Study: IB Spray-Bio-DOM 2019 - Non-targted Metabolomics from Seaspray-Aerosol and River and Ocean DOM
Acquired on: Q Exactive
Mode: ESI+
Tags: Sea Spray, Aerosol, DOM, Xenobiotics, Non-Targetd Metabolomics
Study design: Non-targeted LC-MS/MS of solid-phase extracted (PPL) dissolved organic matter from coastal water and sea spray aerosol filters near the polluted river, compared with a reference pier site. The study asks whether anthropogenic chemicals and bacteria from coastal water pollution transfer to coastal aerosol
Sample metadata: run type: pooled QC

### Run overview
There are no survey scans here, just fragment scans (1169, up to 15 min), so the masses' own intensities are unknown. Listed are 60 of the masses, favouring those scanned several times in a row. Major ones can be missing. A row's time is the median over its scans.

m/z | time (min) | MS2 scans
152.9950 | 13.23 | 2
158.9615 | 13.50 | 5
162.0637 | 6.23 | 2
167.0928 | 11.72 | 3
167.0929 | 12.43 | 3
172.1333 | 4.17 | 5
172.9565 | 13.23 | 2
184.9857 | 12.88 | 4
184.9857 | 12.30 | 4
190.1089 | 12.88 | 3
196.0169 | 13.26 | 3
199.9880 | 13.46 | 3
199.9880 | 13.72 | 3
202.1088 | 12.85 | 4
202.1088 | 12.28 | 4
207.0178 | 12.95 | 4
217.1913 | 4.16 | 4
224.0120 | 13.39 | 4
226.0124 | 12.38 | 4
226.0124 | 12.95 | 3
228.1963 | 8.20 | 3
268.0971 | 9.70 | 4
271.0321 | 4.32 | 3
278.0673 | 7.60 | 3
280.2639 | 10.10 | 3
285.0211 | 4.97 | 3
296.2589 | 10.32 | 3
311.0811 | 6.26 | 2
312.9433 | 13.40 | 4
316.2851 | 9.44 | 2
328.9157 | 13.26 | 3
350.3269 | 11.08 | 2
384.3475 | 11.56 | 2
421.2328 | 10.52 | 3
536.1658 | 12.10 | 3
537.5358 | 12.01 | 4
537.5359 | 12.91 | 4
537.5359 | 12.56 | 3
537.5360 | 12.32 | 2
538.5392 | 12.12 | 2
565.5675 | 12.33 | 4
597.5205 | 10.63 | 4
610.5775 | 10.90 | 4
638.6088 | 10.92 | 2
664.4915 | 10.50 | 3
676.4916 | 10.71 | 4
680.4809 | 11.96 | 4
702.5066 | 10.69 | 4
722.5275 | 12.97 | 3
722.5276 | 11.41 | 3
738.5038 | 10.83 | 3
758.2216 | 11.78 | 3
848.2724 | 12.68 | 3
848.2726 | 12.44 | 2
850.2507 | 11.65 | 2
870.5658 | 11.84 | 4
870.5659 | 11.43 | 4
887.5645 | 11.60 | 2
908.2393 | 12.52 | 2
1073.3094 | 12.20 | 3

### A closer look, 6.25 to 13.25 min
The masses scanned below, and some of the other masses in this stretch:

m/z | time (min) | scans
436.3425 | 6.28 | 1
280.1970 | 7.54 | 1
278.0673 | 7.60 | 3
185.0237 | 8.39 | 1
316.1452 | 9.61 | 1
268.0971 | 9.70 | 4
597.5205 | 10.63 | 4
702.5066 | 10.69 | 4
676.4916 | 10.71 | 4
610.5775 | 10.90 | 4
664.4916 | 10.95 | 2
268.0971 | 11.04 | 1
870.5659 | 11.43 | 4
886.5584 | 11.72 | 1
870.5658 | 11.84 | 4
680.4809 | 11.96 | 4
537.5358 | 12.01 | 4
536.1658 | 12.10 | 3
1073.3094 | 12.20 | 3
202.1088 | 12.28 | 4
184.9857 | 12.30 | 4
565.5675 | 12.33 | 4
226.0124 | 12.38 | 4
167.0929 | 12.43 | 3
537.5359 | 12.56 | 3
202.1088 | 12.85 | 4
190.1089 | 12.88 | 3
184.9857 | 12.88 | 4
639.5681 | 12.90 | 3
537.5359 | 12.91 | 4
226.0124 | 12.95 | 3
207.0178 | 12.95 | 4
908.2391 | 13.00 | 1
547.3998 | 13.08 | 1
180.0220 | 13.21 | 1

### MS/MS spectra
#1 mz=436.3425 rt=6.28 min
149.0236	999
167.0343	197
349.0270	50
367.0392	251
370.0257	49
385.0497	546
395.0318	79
C26H46NO4+; most likely C26H42O4 as [M+NH4]+. No structure assigned. Likely class: Benzene and substituted derivatives.
Possible structures for C26H42O4 [M+NH4]+ (probability): Dinonyl phthalate, CCCCCCCCCOC(=O)c1ccccc1C(=O)OCCCCCCCCC (0.07) | bis[(2R)-nonan-2-yl] benzene-1,4-dicarboxylate, CCCCCCCC(C)OC(=O)c1ccc(C(=O)OC(C)CCCCCCC)cc1 (0.04) | dinonan-2-yl benzene-1,3-dicarboxylate, CCCCCCCC(C)OC(=O)c1cccc(C(=O)OC(C)CCCCCCC)c1 (0.04) | Di(2,6-dimethyl-4-heptyl) phthalate, CC(C)CC(CC(C)C)OC(=O)c1ccccc1C(=O)OC(CC(C)C)CC(C)C (0.04) | bis(2-ethylheptyl) benzene-1,2-dicarboxylate, CCCCCC(CC)COC(=O)c1ccccc1C(=O)OCC(CC)CCCCC (0.03) | none of these (0.78)
Annotated peaks: 149.0236 C8H5O3+ | 167.0343 C8H7O4+

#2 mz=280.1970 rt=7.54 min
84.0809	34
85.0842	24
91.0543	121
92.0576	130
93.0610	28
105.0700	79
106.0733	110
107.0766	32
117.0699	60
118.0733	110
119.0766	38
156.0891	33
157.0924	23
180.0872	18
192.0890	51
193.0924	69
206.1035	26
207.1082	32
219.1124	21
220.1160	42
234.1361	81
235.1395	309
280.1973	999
Losses from the precursor: C2H7N to 235.1395.

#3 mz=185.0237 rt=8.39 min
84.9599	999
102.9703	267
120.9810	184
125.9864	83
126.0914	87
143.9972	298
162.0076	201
Likely calcium adduct ion: CaC5H9N2O3+.

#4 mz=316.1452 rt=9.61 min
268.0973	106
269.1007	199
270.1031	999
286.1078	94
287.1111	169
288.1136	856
Tentative formulas, best first: C20H18N3O+ 0.20. Losses from the precursor: C2H4 to 288.1136, C2H6O to 270.1031.

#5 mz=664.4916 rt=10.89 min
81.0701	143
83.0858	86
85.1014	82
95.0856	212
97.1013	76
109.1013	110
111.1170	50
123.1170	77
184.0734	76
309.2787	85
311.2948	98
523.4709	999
Ion formula C35H71NO8P+; adduct and structure open.

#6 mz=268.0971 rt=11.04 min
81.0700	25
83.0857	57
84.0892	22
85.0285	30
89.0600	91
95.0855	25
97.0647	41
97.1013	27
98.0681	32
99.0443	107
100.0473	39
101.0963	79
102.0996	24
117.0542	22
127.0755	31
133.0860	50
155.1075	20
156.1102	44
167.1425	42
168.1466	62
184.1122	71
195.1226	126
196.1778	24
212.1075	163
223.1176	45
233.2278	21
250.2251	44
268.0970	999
Best ion formula, uncertain: C16H14NO3+.

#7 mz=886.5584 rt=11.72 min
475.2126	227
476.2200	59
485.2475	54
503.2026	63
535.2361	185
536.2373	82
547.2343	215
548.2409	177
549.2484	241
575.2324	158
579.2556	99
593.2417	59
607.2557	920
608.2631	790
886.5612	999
Best ion formula, uncertain: C55H73N4O6+. What was isolated is the M+1 isotope of that ion.

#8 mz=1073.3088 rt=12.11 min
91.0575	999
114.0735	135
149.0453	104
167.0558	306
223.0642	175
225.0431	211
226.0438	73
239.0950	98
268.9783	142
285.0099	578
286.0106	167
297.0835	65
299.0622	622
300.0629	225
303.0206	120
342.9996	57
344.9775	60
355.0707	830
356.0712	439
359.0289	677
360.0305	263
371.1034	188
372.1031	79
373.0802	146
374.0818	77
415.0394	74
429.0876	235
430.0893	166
Likely siloxane background ion.

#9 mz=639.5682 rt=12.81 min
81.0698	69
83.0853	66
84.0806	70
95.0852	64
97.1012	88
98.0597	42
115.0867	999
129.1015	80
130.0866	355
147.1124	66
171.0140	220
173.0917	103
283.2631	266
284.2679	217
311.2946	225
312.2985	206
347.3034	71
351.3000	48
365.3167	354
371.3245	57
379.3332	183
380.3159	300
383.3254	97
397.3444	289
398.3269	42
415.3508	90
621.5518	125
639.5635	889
Tentative formulas, best first: C38H75N2O5+ 0.62. If C38H75N2O5+: fragments: 398.3269 C23H44NO4+, 380.3159 C23H42NO3+, 379.3332 C23H43N2O2+, 365.3167 C22H41N2O2+, 311.2946 C20H39O2+, 283.2631 C18H35O2+, 173.0917 C7H13N2O3+, 147.1124 C6H15N2O2+, 130.0866 C6H12NO2+, 129.1015 C6H13N2O+, 115.0867 C5H11N2O+, 98.0597 C5H8NO+, 97.1012 C7H13+, 95.0852 C7H11+, 84.0806 C5H10N+, 83.0853 C6H11+, 81.0698 C6H9+.

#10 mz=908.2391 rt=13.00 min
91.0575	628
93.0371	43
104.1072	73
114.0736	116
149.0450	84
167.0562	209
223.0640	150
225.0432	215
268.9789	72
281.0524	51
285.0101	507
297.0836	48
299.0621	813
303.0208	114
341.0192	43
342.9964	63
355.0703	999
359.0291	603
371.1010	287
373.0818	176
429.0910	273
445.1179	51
Likely siloxane background ion.

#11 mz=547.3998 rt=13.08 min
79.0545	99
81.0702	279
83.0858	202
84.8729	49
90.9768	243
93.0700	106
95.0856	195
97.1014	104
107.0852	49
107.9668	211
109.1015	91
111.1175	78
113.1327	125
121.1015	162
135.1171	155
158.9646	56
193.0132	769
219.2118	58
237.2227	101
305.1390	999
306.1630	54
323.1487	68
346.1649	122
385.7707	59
C33H55O6+; most likely C33H54O6 as [M+H]+. No structure assigned. Likely class: Benzene and substituted derivatives.
Possible structures for C33H54O6 [M+H]+ (probability): trioctyl benzene-1,2,4-tricarboxylate, CCCCCCCCOC(=O)c1ccc(C(=O)OCCCCCCCC)c(C(=O)OCCCCCCCC)c1 (0.26) | Tris(2-ethylhexyl)trimellitate, CCCCC(CC)COC(=O)c1ccc(C(=O)OCC(CC)CCCC)c(C(=O)OCC(CC)CCCC)c1 (0.17) | tris(6-methylheptyl) benzene-1,2,4-tricarboxylate, CC(C)CCCCCOC(=O)c1ccc(C(=O)OCCCCCC(C)C)c(C(=O)OCCCCCC(C)C)c1 (0.05) | none of these (0.52)
Annotated peaks: 79.0545 C6H7+ | 81.0702 C6H9+ | 83.0858 C6H11+ | 93.0700 C7H9+ | 95.0856 C7H11+ | 97.1014 C7H13+ | 107.0852 C8H11+ | 109.1015 C8H13+ | 111.1175 C8H15+ | 113.1327 C8H17+ | 121.1015 C9H13+ | 135.1171 C10H15+ | 193.0132 C9H5O5+ | 219.2118 C16H27+ | 305.1390 C17H21O5+ | 323.1487 C17H23O6+

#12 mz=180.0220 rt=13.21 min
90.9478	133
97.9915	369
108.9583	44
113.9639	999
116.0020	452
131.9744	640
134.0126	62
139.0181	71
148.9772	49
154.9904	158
Likely iron adduct ion: FeC6H10N3+.

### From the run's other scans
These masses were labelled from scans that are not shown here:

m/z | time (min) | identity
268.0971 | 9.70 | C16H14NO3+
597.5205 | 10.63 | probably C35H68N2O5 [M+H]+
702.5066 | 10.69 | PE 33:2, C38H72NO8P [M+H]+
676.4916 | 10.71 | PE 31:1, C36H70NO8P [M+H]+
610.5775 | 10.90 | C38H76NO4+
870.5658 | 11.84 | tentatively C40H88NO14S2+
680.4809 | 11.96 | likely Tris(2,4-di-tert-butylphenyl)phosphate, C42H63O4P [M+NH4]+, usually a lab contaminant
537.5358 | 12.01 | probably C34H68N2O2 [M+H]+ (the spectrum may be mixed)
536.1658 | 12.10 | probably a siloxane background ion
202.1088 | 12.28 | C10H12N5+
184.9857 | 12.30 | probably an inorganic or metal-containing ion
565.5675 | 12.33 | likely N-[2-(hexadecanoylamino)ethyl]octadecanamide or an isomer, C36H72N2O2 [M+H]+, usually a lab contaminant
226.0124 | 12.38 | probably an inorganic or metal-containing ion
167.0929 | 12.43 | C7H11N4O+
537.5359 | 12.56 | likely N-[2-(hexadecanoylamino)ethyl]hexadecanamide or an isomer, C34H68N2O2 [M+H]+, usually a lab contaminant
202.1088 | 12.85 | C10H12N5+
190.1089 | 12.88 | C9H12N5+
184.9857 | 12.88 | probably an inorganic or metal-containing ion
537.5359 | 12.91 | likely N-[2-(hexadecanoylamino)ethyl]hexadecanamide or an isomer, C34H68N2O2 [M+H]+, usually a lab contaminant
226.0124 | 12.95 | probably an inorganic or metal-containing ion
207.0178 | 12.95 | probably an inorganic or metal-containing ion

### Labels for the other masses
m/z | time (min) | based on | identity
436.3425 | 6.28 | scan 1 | probably C26H42O4 [M+NH4]+
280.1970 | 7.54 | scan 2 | unknown
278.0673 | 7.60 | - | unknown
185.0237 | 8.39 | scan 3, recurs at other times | probably a calcium adduct ion (perhaps background, or a peak's tail)
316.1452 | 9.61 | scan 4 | unknown
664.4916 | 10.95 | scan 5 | probably C35H71NO8P+
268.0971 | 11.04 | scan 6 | tentatively C16H14NO3+
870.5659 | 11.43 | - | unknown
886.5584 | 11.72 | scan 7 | perhaps an isotope peak of C55H73N4O6+
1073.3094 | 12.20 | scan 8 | probably a siloxane background ion
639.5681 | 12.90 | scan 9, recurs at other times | unknown (perhaps background, or a peak's tail)
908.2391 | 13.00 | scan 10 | probably a siloxane background ion
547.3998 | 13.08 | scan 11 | probably C33H54O6 [M+H]+
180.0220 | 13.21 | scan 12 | probably an iron adduct ion